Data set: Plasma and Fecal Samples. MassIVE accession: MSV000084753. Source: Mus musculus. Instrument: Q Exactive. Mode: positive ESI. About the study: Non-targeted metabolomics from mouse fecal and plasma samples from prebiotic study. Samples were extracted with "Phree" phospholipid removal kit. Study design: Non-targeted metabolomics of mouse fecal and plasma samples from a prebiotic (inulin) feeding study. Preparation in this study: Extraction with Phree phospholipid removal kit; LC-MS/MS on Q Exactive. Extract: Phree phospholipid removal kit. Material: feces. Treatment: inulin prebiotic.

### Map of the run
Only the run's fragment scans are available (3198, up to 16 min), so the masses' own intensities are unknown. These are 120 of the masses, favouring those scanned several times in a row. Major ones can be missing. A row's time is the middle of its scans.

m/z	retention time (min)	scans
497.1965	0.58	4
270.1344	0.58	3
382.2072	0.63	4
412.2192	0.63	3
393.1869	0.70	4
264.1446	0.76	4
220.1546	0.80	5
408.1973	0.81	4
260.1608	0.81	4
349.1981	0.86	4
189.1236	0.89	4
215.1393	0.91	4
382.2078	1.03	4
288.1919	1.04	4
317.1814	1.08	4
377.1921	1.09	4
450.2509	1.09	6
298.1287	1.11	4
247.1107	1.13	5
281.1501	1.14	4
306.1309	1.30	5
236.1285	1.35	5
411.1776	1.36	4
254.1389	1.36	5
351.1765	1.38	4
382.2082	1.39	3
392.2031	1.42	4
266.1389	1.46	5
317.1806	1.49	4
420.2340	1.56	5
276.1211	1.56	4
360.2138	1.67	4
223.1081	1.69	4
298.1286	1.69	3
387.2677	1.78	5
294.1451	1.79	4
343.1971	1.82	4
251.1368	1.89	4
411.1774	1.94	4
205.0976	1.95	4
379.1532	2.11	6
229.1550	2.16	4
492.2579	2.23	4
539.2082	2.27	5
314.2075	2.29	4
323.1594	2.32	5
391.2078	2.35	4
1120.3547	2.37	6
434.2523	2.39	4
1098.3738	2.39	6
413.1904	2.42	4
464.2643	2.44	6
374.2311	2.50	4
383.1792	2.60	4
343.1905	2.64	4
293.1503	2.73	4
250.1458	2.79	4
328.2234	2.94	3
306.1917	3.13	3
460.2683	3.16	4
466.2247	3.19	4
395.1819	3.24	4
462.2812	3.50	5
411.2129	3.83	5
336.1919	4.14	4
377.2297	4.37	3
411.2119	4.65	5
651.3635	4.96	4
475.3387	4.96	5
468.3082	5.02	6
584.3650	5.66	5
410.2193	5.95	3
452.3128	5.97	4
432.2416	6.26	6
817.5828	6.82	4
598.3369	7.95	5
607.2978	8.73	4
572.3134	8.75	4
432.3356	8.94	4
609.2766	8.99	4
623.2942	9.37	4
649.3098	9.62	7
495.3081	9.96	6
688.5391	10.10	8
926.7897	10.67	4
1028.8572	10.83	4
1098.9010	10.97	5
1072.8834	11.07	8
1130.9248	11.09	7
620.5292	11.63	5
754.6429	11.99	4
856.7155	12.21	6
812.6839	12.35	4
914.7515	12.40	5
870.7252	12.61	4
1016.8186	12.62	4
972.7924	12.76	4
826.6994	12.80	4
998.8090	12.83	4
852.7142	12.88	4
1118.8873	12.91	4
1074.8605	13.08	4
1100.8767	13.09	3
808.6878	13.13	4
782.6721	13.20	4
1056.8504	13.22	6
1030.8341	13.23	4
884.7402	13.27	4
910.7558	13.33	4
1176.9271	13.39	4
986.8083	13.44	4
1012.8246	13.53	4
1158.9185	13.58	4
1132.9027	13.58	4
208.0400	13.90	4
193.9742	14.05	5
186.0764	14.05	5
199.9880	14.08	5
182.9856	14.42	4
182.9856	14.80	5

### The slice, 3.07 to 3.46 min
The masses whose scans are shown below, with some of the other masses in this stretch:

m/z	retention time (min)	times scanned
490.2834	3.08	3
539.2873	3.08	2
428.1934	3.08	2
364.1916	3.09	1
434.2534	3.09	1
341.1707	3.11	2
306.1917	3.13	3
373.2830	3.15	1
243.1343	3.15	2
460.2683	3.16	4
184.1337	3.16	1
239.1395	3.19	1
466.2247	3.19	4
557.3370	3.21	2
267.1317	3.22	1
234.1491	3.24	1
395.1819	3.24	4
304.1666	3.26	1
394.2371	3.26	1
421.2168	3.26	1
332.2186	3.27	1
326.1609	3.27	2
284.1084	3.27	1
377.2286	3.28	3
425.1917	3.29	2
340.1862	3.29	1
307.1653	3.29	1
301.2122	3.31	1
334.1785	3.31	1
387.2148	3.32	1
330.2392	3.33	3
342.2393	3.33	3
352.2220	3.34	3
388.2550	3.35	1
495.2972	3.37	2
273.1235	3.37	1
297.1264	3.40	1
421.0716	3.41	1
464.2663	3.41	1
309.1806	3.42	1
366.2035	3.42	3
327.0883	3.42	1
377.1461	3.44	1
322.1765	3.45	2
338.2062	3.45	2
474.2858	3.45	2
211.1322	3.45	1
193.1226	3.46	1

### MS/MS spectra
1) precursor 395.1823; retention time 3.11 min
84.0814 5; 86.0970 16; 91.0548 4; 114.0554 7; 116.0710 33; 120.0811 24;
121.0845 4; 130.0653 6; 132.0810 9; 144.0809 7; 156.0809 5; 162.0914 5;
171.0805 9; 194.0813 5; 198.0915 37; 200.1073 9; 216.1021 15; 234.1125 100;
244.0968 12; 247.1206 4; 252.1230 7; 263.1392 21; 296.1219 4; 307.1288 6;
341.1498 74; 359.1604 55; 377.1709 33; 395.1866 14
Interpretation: Likely formula C19H26N2O7 ([M+H]+, ion C19H27N2O7+).
Peak formulas, by exact mass:
- m/z 84.0814 C5H10N+
- m/z 86.0970 C5H12N+
- m/z 91.0548 C7H7+
- m/z 114.0554 C5H8NO2+
- m/z 116.0710 C5H10NO2+
- m/z 120.0811 C8H10N+
- m/z 130.0653 C9H8N+
- m/z 132.0810 C9H10N+
- m/z 144.0809 C10H10N+
- m/z 156.0809 C11H10N+
- m/z 162.0914 C10H12NO+
- m/z 171.0805 C12H11O+
- m/z 194.0813 C10H12NO3+
- m/z 198.0915 C13H12NO+
- m/z 200.1073 C13H14NO+
- m/z 216.1021 C13H14NO2+
- m/z 234.1125 C13H16NO3+
- m/z 244.0968 C14H14NO3+
- m/z 252.1230 C13H18NO4+
- m/z 263.1392 C14H19N2O3+
- m/z 307.1288 C15H19N2O5+ loss of C4H8O2
- m/z 341.1498 C19H21N2O4+ loss of 3 H2O
- m/z 359.1604 C19H23N2O5+ loss of 2 H2O
- m/z 377.1709 C19H25N2O6+ loss of H2O
- m/z 395.1866 C19H27N2O7+ (precursor)

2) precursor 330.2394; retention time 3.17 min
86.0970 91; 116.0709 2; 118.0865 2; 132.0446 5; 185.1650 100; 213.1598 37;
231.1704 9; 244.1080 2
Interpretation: Tentatively Ile-Val-Val, CCC(C)C(N)C(=O)NC(C(=O)NC(C(=O)O)C(C)C)C(C)C or a related isomer (C16H31N3O4, [M+H]+).
Ranked candidates for C16H31N3O4 [M+H]+:
- 22% Ile-Val-Val, CCC(C)C(N)C(=O)NC(C(=O)NC(C(=O)O)C(C)C)C(C)C
- 19% Leu-Val-Val, CC(C)CC(N)C(=O)NC(C(=O)NC(C(=O)O)C(C)C)C(C)C
- 3% Val-Leu-Val, CC(C)CC(NC(=O)C(N)C(C)C)C(=O)NC(C(=O)O)C(C)C
- 56% something else
Peak formulas, by exact mass:
- m/z 86.0970 C5H12N+
- m/z 132.0446 C8H6NO+
- m/z 185.1650 C10H21N2O+
- m/z 213.1598 C11H21N2O2+
- m/z 231.1704 C11H23N2O3+ loss of C5H9NO

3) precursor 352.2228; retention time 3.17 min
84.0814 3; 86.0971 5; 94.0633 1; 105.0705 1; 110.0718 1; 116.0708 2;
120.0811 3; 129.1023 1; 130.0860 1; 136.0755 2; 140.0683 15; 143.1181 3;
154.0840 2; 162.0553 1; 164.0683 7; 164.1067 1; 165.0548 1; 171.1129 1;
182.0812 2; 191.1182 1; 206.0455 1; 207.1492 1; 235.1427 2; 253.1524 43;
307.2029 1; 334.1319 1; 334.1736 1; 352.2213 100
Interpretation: Comes out with scan 2, and the two masses fit one molecule, C16H31N3O4, as [M+H]+ there and [M+Na]+ here. So this ion is probably C16H31N3NaO4+.
Peak formulas, by exact mass:
- m/z 84.0814 C5H10N+
- m/z 86.0971 C5H12N+
- m/z 116.0708 C5H10NO2+
- m/z 120.0811 C8H10N+
- m/z 140.0683 C5H11NNaO2+
- m/z 143.1181 C7H15N2O+
- m/z 154.0840 C6H13NNaO2+
- m/z 164.0683 C7H11NNaO2+
- m/z 253.1524 C11H22N2NaO3+ loss of C5H9NO
- m/z 352.2213 C16H31N3NaO4+ (precursor)

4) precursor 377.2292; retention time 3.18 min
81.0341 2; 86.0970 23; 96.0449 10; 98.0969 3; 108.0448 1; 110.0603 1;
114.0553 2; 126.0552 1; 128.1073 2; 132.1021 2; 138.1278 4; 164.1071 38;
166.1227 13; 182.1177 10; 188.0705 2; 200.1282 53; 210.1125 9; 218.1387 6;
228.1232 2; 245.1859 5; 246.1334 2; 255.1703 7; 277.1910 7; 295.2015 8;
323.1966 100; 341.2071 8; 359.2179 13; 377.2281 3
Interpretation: Likely formula C17H32N2O7 ([M+H]+, ion C17H33N2O7+).
Peak formulas, by exact mass:
- m/z 86.0970 C5H12N+
- m/z 96.0449 C5H6NO+
- m/z 164.1071 C10H14NO+
- m/z 166.1227 C10H16NO+
- m/z 182.1177 C10H16NO2+
- m/z 200.1282 C10H18NO3+
- m/z 218.1387 C10H20NO4+
- m/z 245.1859 C12H25N2O3+
- m/z 255.1703 C13H23N2O3+
- m/z 277.1910 C16H25N2O2+
- m/z 295.2015 C16H27N2O3+
- m/z 323.1966 C17H27N2O4+ loss of 3 H2O
- m/z 341.2071 C17H29N2O5+ loss of 2 H2O
- m/z 359.2179 C17H31N2O6+ loss of H2O
- m/z 377.2281 C17H33N2O7+ (precursor)

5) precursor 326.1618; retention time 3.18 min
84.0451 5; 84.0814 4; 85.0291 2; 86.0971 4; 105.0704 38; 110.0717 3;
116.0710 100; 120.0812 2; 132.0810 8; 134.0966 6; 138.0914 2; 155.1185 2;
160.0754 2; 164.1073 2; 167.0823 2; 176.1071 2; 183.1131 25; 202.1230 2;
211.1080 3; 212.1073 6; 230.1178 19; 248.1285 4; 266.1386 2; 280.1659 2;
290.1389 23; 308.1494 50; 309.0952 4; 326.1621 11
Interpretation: Tentative composition C16H24NO6+. This scan alone may not settle the call.
Peak formulas, by exact mass:
- m/z 84.0451 C4H6NO+
- m/z 86.0971 C5H12N+
- m/z 105.0704 C8H9+
- m/z 116.0710 C5H10NO2+
- m/z 132.0810 C9H10N+
- m/z 134.0966 C9H12N+
- m/z 212.1073 C14H14NO+
- m/z 230.1178 C14H16NO2+
- m/z 290.1389 C16H20NO4+ loss of 2 H2O
- m/z 308.1494 C16H22NO5+ loss of H2O
- m/z 326.1621 C16H24NO6+ (precursor)

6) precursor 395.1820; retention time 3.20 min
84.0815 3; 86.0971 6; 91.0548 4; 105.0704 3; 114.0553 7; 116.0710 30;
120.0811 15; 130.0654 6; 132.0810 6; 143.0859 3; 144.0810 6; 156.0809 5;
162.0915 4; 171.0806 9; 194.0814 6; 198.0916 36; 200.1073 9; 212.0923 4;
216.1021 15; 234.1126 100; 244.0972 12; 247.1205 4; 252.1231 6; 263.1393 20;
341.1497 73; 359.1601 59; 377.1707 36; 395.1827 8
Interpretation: Likely formula C19H26N2O7 ([M+H]+, ion C19H27N2O7+).
Peak formulas, by exact mass:
- m/z 86.0971 C5H12N+
- m/z 91.0548 C7H7+
- m/z 114.0553 C5H8NO2+
- m/z 116.0710 C5H10NO2+
- m/z 120.0811 C8H10N+
- m/z 130.0654 C9H8N+
- m/z 132.0810 C9H10N+
- m/z 144.0810 C10H10N+
- m/z 156.0809 C11H10N+
- m/z 171.0806 C12H11O+
- m/z 194.0814 C10H12NO3+
- m/z 198.0916 C13H12NO+
- m/z 200.1073 C13H14NO+
- m/z 216.1021 C13H14NO2+
- m/z 234.1126 C13H16NO3+
- m/z 244.0972 C14H14NO3+
- m/z 252.1231 C13H18NO4+
- m/z 263.1393 C14H19N2O3+
- m/z 341.1497 C19H21N2O4+ loss of 3 H2O
- m/z 359.1601 C19H23N2O5+ loss of 2 H2O
- m/z 377.1707 C19H25N2O6+ loss of H2O
- m/z 395.1827 C19H27N2O7+ (precursor)

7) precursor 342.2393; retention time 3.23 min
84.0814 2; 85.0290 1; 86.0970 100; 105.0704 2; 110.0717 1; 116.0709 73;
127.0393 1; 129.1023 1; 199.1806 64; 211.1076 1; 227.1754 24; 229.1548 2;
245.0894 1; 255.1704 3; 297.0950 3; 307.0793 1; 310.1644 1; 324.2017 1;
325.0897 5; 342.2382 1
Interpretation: Tentatively Ile-Ile-Pro, CCC(C)C(N)C(=O)NC(C(=O)N1CCCC1C(=O)O)C(C)CC or a related isomer (C17H31N3O4, [M+H]+).
Ranked candidates for C17H31N3O4 [M+H]+:
- 25% Ile-Ile-Pro, CCC(C)C(N)C(=O)NC(C(=O)N1CCCC1C(=O)O)C(C)CC
- 8% Ile-Leu-Pro, CCC(C)C(N)C(=O)NC(CC(C)C)C(=O)N1CCCC1C(=O)O
- 5% Leu-Ile-Pro, CCC(C)C(NC(=O)C(N)CC(C)C)C(=O)N1CCCC1C(=O)O
- 5% Leu-Leu-Pro, CC(C)CC(N)C(=O)NC(CC(C)C)C(=O)N1CCCC1C(=O)O
- 57% something else
Peak formulas, by exact mass:
- m/z 86.0970 C5H12N+
- m/z 116.0709 C5H10NO2+
- m/z 199.1806 C11H23N2O+
- m/z 227.1754 C12H23N2O2+
- m/z 342.2382 C17H32N3O4+ (precursor)

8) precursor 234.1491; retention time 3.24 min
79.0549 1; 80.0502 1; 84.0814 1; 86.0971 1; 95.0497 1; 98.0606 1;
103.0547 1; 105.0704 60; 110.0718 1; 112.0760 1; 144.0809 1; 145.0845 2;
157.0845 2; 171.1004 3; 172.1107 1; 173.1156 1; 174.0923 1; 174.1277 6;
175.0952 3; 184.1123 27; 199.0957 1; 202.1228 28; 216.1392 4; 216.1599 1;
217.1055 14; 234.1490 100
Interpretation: Composition C14H20NO2+; not identified further.
Peak formulas, by exact mass:
- m/z 105.0704 C8H9+
- m/z 174.1277 C12H16N+ loss of C2H4O2
- m/z 184.1123 C13H14N+
- m/z 202.1228 C13H16NO+ loss of CH4O
- m/z 216.1392 C14H18NO+ loss of H2O
- m/z 234.1490 C14H20NO2+ (precursor)

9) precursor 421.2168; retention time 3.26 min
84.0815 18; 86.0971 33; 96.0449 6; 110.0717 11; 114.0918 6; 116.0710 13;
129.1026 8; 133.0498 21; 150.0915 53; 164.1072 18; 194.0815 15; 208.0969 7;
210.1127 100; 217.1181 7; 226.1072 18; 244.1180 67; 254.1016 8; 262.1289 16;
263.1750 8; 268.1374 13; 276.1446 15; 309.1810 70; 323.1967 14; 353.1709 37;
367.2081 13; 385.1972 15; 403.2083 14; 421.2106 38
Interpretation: Likely formula C18H32N2O9 ([M+H]+, ion C18H33N2O9+).
Peak formulas, by exact mass:
- m/z 84.0815 C5H10N+
- m/z 86.0971 C5H12N+
- m/z 96.0449 C5H6NO+
- m/z 114.0918 C6H12NO+
- m/z 116.0710 C5H10NO2+
- m/z 129.1026 C6H13N2O+
- m/z 133.0498 C5H9O4+
- m/z 150.0915 C9H12NO+
- m/z 164.1072 C10H14NO+
- m/z 194.0815 C10H12NO3+
- m/z 208.0969 C11H14NO3+
- m/z 210.1127 C11H16NO3+
- m/z 217.1181 C9H17N2O4+
- m/z 226.1072 C11H16NO4+
- m/z 244.1180 C11H18NO5+
- m/z 262.1289 C11H20NO6+
- m/z 263.1750 C15H23N2O2+
- m/z 276.1446 C12H22NO6+
- m/z 309.1810 C16H25N2O4+
- m/z 323.1967 C17H27N2O4+
- m/z 353.1709 C17H25N2O6+
- m/z 367.2081 C15H31N2O8+ loss of C3H2O
- m/z 385.1972 C18H29N2O7+ loss of 2 H2O
- m/z 403.2083 C18H31N2O8+ loss of H2O

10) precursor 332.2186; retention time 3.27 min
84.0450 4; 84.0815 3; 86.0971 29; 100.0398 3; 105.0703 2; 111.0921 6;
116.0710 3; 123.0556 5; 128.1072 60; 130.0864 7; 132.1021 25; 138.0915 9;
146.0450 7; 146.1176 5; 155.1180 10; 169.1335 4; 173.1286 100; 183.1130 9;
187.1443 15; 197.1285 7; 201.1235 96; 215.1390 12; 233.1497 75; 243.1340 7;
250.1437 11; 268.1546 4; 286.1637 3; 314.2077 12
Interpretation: Likely formula C15H29N3O5 ([M+H]+, ion C15H30N3O5+).
Ranked candidates for C15H29N3O5 [M+H]+:
- 8% Val-Thr-Ile, CCC(C)C(NC(=O)C(NC(=O)C(N)C(C)C)C(C)O)C(=O)O
- 6% Val-Thr-Leu, CC(C)CC(NC(=O)C(NC(=O)C(N)C(C)C)C(C)O)C(=O)O
- 86% something else
Peak formulas, by exact mass:
- m/z 84.0450 C4H6NO+
- m/z 86.0971 C5H12N+
- m/z 111.0921 C6H11N2+
- m/z 123.0556 C6H7N2O+
- m/z 128.1072 C7H14NO+
- m/z 130.0864 C6H12NO2+
- m/z 132.1021 C6H14NO2+
- m/z 138.0915 C8H12NO+
- m/z 146.0450 C5H8NO4+
- m/z 146.1176 C7H16NO2+
- m/z 155.1180 C8H15N2O+
- m/z 173.1286 C8H17N2O2+
- m/z 183.1130 C9H15N2O2+
- m/z 187.1443 C9H19N2O2+
- m/z 197.1285 C10H17N2O2+
- m/z 201.1235 C9H17N2O3+
- m/z 215.1390 C10H19N2O3+
- m/z 233.1497 C10H21N2O4+ loss of C5H9NO
- m/z 243.1340 C11H19N2O4+ loss of C4H11NO
- m/z 250.1437 C14H20NO3+
- m/z 314.2077 C15H28N3O4+ loss of H2O

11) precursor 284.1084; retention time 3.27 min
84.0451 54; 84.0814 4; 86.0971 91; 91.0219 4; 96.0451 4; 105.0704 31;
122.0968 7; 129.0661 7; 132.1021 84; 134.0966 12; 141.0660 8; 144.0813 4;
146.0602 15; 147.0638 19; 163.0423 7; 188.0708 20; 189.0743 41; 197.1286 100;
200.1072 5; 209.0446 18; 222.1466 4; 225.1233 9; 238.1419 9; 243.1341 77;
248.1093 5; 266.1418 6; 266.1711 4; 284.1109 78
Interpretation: Small ions: 141.0660 C6H9N2O2+, 134.0966 C9H12N+, 132.1021 C6H14NO2+, 129.0661 C5H9N2O2+, 122.0968 C8H12N+, 105.0704 C8H9+, 86.0971 C5H12N+, 84.0451 C4H6NO+.

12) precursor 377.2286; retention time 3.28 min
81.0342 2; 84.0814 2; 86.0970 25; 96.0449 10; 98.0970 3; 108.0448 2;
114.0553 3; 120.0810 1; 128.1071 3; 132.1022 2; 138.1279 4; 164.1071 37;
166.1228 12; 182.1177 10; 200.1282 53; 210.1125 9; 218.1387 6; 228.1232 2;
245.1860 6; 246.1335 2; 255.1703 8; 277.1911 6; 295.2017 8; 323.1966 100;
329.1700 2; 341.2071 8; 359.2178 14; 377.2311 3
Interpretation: Likely formula C17H32N2O7 ([M+H]+, ion C17H33N2O7+).
Peak formulas, by exact mass:
- m/z 86.0970 C5H12N+
- m/z 96.0449 C5H6NO+
- m/z 164.1071 C10H14NO+
- m/z 166.1228 C10H16NO+
- m/z 182.1177 C10H16NO2+
- m/z 200.1282 C10H18NO3+
- m/z 218.1387 C10H20NO4+
- m/z 245.1860 C12H25N2O3+
- m/z 255.1703 C13H23N2O3+
- m/z 277.1911 C16H25N2O2+
- m/z 295.2017 C16H27N2O3+
- m/z 323.1966 C17H27N2O4+ loss of 3 H2O
- m/z 341.2071 C17H29N2O5+ loss of 2 H2O
- m/z 359.2178 C17H31N2O6+ loss of H2O
- m/z 377.2311 C17H33N2O7+ (precursor)

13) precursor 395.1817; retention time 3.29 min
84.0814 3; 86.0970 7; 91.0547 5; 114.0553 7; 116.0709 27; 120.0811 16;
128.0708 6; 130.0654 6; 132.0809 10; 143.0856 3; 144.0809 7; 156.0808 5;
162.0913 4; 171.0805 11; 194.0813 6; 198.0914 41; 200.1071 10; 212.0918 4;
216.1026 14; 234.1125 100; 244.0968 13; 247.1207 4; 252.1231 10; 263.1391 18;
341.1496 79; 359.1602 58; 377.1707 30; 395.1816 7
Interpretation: Likely formula C19H26N2O7 ([M+H]+, ion C19H27N2O7+).
Peak formulas, by exact mass:
- m/z 86.0970 C5H12N+
- m/z 91.0547 C7H7+
- m/z 114.0553 C5H8NO2+
- m/z 116.0709 C5H10NO2+
- m/z 120.0811 C8H10N+
- m/z 128.0708 C6H10NO2+
- m/z 130.0654 C9H8N+
- m/z 132.0809 C9H10N+
- m/z 144.0809 C10H10N+
- m/z 156.0808 C11H10N+
- m/z 162.0913 C10H12NO+
- m/z 171.0805 C12H11O+
- m/z 194.0813 C10H12NO3+
- m/z 198.0914 C13H12NO+
- m/z 200.1071 C13H14NO+
- m/z 212.0918 C10H14NO4+
- m/z 216.1026 C13H14NO2+
- m/z 234.1125 C13H16NO3+
- m/z 244.0968 C14H14NO3+
- m/z 252.1231 C13H18NO4+
- m/z 263.1391 C14H19N2O3+
- m/z 341.1496 C19H21N2O4+ loss of 3 H2O
- m/z 359.1602 C19H23N2O5+ loss of 2 H2O
- m/z 377.1707 C19H25N2O6+ loss of H2O
- m/z 395.1816 C19H27N2O7+ (precursor)

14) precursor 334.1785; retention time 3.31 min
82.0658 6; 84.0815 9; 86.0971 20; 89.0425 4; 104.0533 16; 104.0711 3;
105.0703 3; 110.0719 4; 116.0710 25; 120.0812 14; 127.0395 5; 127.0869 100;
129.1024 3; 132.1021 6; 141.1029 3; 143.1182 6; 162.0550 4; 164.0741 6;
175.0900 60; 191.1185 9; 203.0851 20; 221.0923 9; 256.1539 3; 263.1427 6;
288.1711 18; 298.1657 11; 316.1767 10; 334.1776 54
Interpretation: Small ions: 143.1182 C7H15N2O+, 132.1021 C6H14NO2+, 127.0869 C6H11N2O+, 120.0812 C8H10N+, 116.0710 C5H10NO2+, 86.0971 C5H12N+, 84.0815 C5H10N+, 82.0658 C5H8N+. Formula candidates: C14H28N3O4S+ 0.18. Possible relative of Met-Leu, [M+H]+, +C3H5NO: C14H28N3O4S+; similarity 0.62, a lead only.

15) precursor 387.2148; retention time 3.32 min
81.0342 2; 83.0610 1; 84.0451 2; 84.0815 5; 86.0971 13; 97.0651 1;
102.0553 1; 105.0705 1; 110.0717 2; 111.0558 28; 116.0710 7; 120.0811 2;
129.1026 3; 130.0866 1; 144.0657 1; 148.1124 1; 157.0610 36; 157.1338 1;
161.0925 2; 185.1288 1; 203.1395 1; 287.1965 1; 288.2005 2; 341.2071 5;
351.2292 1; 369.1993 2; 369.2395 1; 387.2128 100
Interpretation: Tentative composition C18H31N2O7+.
Peak formulas, by exact mass:
- m/z 81.0342 C5H5O+
- m/z 84.0451 C4H6NO+
- m/z 84.0815 C5H10N+
- m/z 86.0971 C5H12N+
- m/z 111.0558 C5H7N2O+
- m/z 116.0710 C5H10NO2+
- m/z 120.0811 C8H10N+
- m/z 129.1026 C6H13N2O+
- m/z 157.0610 C6H9N2O3+
- m/z 161.0925 C6H13N2O3+
- m/z 341.2071 C17H29N2O5+ loss of CH2O2
- m/z 387.2128 C18H31N2O7+ (precursor)

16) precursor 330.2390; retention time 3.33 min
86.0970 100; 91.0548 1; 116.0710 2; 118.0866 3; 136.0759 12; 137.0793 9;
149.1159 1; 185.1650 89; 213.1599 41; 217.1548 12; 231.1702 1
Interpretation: Tentatively Ile-Val-Val, CCC(C)C(N)C(=O)NC(C(=O)NC(C(=O)O)C(C)C)C(C)C or a related isomer (C16H31N3O4, [M+H]+). Likely class: Polypeptides.
Ranked candidates for C16H31N3O4 [M+H]+:
- 22% Ile-Val-Val, CCC(C)C(N)C(=O)NC(C(=O)NC(C(=O)O)C(C)C)C(C)C
- 19% Leu-Val-Val, CC(C)CC(N)C(=O)NC(C(=O)NC(C(=O)O)C(C)C)C(C)C
- 3% Val-Leu-Val, CC(C)CC(NC(=O)C(N)C(C)C)C(=O)NC(C(=O)O)C(C)C
- 56% something else
Peak formulas, by exact mass:
- m/z 86.0970 C5H12N+
- m/z 136.0759 C8H10NO+
- m/z 185.1650 C10H21N2O+
- m/z 213.1599 C11H21N2O2+
- m/z 217.1548 C10H21N2O3+

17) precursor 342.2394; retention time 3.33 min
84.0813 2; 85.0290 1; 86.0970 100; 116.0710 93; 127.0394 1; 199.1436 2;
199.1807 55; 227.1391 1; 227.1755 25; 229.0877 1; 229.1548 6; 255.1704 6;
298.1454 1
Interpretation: Tentatively Ile-Ile-Pro, CCC(C)C(N)C(=O)NC(C(=O)N1CCCC1C(=O)O)C(C)CC or a related isomer (C17H31N3O4, [M+H]+).
Ranked candidates for C17H31N3O4 [M+H]+:
- 25% Ile-Ile-Pro, CCC(C)C(N)C(=O)NC(C(=O)N1CCCC1C(=O)O)C(C)CC
- 8% Ile-Leu-Pro, CCC(C)C(N)C(=O)NC(CC(C)C)C(=O)N1CCCC1C(=O)O
- 5% Leu-Ile-Pro, CCC(C)C(NC(=O)C(N)CC(C)C)C(=O)N1CCCC1C(=O)O
- 5% Leu-Leu-Pro, CC(C)CC(N)C(=O)NC(CC(C)C)C(=O)N1CCCC1C(=O)O
- 57% something else
Peak formulas, by exact mass:
- m/z 86.0970 C5H12N+
- m/z 116.0710 C5H10NO2+
- m/z 199.1807 C11H23N2O+
- m/z 227.1755 C12H23N2O2+
- m/z 229.1548 C11H21N2O3+
- m/z 255.1704 C13H23N2O3+ loss of C4H9NO

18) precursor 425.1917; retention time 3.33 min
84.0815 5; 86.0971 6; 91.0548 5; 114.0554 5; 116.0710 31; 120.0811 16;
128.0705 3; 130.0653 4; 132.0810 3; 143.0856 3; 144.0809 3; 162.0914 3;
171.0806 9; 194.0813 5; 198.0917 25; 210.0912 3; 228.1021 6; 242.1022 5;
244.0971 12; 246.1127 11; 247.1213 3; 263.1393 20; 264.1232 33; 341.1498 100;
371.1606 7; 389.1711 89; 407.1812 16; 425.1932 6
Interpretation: Likely formula C20H28N2O8 ([M+H]+, ion C20H29N2O8+).
Ranked candidates for C20H28N2O8 [M+H]+:
- 13% O=C(CNC(Cc1ccccc1)C(=O)N1CCCC1C(=O)O)C(O)C(O)C(O)CO (in silico)
- 4% O=C(O)C1CCCN1C(=O)C(Cc1ccccc1)NCC1(O)OC(CO)C(O)C1O (in silico)
- 83% something else
Peak formulas, by exact mass:
- m/z 84.0815 C5H10N+
- m/z 86.0971 C5H12N+
- m/z 91.0548 C7H7+
- m/z 114.0554 C5H8NO2+
- m/z 116.0710 C5H10NO2+
- m/z 120.0811 C8H10N+
- m/z 171.0806 C12H11O+
- m/z 194.0813 C10H12NO3+
- m/z 198.0917 C13H12NO+
- m/z 228.1021 C14H14NO2+
- m/z 242.1022 C11H16NO5+
- m/z 244.0971 C14H14NO3+
- m/z 246.1127 C14H16NO3+
- m/z 263.1393 C14H19N2O3+
- m/z 264.1232 C14H18NO4+
- m/z 341.1498 C19H21N2O4+
- m/z 371.1606 C20H23N2O5+ loss of 3 H2O
- m/z 389.1711 C20H25N2O6+ loss of 2 H2O
- m/z 407.1812 C20H27N2O7+ loss of H2O
- m/z 425.1932 C20H29N2O8+ (precursor)

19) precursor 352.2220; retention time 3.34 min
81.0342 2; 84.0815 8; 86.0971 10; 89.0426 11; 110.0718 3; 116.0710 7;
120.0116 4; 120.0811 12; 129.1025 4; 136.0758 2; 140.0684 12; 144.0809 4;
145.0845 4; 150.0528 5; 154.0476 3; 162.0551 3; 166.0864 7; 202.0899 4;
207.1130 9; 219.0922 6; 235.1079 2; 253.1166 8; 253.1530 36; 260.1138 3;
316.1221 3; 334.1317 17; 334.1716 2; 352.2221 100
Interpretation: Comes out with scan 2, and the two masses fit one molecule, C16H31N3O4, as [M+H]+ there and [M+Na]+ here. So this ion is probably C16H31N3NaO4+.
Peak formulas, by exact mass:
- m/z 81.0342 C5H5O+
- m/z 84.0815 C5H10N+
- m/z 86.0971 C5H12N+
- m/z 110.0718 C5H8N3+
- m/z 116.0710 C5H10NO2+
- m/z 120.0811 C8H10N+
- m/z 129.1025 C6H13N2O+
- m/z 136.0758 C8H10NO+
- m/z 140.0684 C5H11NNaO2+
- m/z 144.0809 C10H10N+
- m/z 150.0528 C6H9NNaO2+
- m/z 154.0476 C5H9NNaO3+
- m/z 162.0551 C9H8NO2+
- m/z 166.0864 C9H12NO2+
- m/z 253.1166 C10H18N2NaO4+ loss of C6H13N
- m/z 253.1530 C11H22N2NaO3+ loss of C5H9NO
- m/z 352.2221 C16H31N3NaO4+ (precursor)

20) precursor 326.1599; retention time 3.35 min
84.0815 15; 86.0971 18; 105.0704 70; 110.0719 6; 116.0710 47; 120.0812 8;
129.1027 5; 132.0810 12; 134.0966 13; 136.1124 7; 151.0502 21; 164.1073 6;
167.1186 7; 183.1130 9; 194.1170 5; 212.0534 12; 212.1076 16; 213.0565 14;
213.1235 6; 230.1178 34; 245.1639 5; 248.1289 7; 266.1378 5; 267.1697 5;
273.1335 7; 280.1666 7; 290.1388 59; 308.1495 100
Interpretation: Tentative composition C16H24NO6+. This scan alone may not settle the call.
Peak formulas, by exact mass:
- m/z 84.0815 C5H10N+
- m/z 86.0971 C5H12N+
- m/z 105.0704 C8H9+
- m/z 116.0710 C5H10NO2+
- m/z 120.0812 C8H10N+
- m/z 132.0810 C9H10N+
- m/z 134.0966 C9H12N+
- m/z 136.1124 C9H14N+
- m/z 164.1073 C10H14NO+
- m/z 194.1170 C11H16NO2+
- m/z 212.1076 C14H14NO+
- m/z 230.1178 C14H16NO2+
- m/z 248.1289 C14H18NO3+ loss of C2H6O3
- m/z 273.1335 C13H21O6+ loss of C3H3N
- m/z 290.1388 C16H20NO4+ loss of 2 H2O
- m/z 308.1495 C16H22NO5+ loss of H2O

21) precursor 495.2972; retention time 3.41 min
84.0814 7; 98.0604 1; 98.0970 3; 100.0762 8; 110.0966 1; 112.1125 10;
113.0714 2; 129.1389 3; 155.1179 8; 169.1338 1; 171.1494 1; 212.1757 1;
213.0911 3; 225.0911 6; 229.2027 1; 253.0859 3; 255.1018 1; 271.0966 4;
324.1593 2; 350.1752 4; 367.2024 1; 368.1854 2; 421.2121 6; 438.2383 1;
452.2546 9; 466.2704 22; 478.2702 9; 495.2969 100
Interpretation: Likely formula C28H38N4O4 ([M+H]+, ion C28H39N4O4+).
Ranked candidates for C28H38N4O4 [M+H]+:
- 18% O=C1CC2NCCCNCCCCN(CCCN1)C(=O)CCc1ccc(O)c(c1)Oc1ccc2cc1 (in silico)
- 82% something else
Peak formulas, by exact mass:
- m/z 84.0814 C5H10N+
- m/z 98.0970 C6H12N+
- m/z 100.0762 C5H10NO+
- m/z 110.0966 C7H12N+
- m/z 112.1125 C7H14N+
- m/z 113.0714 C5H9N2O+
- m/z 129.1389 C7H17N2+
- m/z 155.1179 C8H15N2O+
- m/z 169.1338 C9H17N2O+
- m/z 171.1494 C9H19N2O+
- m/z 212.1757 C11H22N3O+
- m/z 213.0911 C14H13O2+
- m/z 225.0911 C15H13O2+
- m/z 229.2027 C11H25N4O+
- m/z 253.0859 C16H13O3+
- m/z 255.1018 C16H15O3+
- m/z 271.0966 C16H15O4+
- m/z 324.1593 C20H22NO3+
- m/z 350.1752 C22H24NO3+
- m/z 367.2024 C22H27N2O3+
- m/z 368.1854 C22H26NO4+
- m/z 421.2121 C25H29N2O4+ loss of C3H10N2
- m/z 438.2383 C25H32N3O4+ loss of C3H7N
- m/z 452.2546 C26H34N3O4+ loss of C2H5N
- m/z 466.2704 C27H36N3O4+ loss of CH3N
- m/z 478.2702 C28H36N3O4+ loss of NH3
- m/z 495.2969 C28H39N4O4+ (precursor)

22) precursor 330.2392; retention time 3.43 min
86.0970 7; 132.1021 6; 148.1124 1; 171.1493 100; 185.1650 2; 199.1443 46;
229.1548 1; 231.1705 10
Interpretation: Likely formula C16H31N3O4 ([M+H]+, ion C16H32N3O4+).
Ranked candidates for C16H31N3O4 [M+H]+:
- 25% Val-Val-Ile, CCC(C)C(NC(=O)C(NC(=O)C(N)C(C)C)C(C)C)C(=O)O
- 16% Val-Val-Leu, CC(C)CC(NC(=O)C(NC(=O)C(N)C(C)C)C(C)C)C(=O)O
- 59% something else
Peak formulas, by exact mass:
- m/z 86.0970 C5H12N+
- m/z 132.1021 C6H14NO2+
- m/z 171.1493 C9H19N2O+
- m/z 199.1443 C10H19N2O2+
- m/z 231.1705 C11H23N2O3+ loss of C5H9NO

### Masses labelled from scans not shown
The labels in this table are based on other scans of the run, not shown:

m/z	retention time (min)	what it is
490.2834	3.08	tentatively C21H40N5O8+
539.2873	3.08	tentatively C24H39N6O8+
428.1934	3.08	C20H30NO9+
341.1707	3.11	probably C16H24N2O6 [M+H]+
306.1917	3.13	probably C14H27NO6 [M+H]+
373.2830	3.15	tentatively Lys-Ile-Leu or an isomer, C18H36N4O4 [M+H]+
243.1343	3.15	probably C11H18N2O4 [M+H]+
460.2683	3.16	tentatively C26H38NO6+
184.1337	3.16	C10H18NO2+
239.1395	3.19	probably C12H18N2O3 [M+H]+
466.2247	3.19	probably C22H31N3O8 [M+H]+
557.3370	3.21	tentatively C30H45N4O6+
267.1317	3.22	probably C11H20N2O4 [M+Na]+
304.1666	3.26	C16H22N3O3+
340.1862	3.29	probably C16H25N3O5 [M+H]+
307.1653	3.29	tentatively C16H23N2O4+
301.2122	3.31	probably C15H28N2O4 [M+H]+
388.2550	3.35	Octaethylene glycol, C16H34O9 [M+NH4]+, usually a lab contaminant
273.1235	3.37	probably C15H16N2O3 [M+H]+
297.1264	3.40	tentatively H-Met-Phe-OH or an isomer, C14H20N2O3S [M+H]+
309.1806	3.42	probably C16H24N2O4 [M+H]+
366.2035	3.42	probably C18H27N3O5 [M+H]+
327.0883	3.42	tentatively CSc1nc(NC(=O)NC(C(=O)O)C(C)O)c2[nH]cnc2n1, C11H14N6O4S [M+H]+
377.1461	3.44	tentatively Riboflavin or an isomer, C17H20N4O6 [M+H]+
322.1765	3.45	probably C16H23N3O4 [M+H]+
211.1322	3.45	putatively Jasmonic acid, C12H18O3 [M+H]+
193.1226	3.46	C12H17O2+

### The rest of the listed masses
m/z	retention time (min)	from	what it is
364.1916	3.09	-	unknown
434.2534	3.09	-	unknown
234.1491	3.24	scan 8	C14H20NO2+
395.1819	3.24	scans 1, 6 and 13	probably C19H26N2O7 [M+H]+
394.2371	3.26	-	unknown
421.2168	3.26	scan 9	probably C18H32N2O9 [M+H]+
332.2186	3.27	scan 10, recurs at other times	probably C15H29N3O5 [M+H]+ (perhaps background, or a peak's tail)
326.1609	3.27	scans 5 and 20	tentatively C16H24NO6+
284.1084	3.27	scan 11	unknown
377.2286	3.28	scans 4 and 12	probably C17H32N2O7 [M+H]+
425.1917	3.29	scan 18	probably C20H28N2O8 [M+H]+
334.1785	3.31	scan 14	unknown
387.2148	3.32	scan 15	tentatively C18H31N2O7+
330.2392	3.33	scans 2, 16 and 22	tentatively Ile-Val-Val or an isomer, C16H31N3O4 [M+H]+
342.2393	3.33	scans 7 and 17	tentatively Ile-Ile-Pro or an isomer, C17H31N3O4 [M+H]+
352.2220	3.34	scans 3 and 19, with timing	probably [M+Na]+ of the molecule that gives 330.2392 (tentatively Ile-Val-Val or an isomer)
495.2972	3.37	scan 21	probably C28H38N4O4 [M+H]+
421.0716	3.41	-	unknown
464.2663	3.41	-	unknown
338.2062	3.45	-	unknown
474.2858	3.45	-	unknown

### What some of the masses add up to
- At 3.33 min, 2 masses probably come from one molecule, tentatively Ile-Val-Val or an isomer (C16H31N3O4): 330.2392 [M+H]+ and 352.2220 [M+Na]+.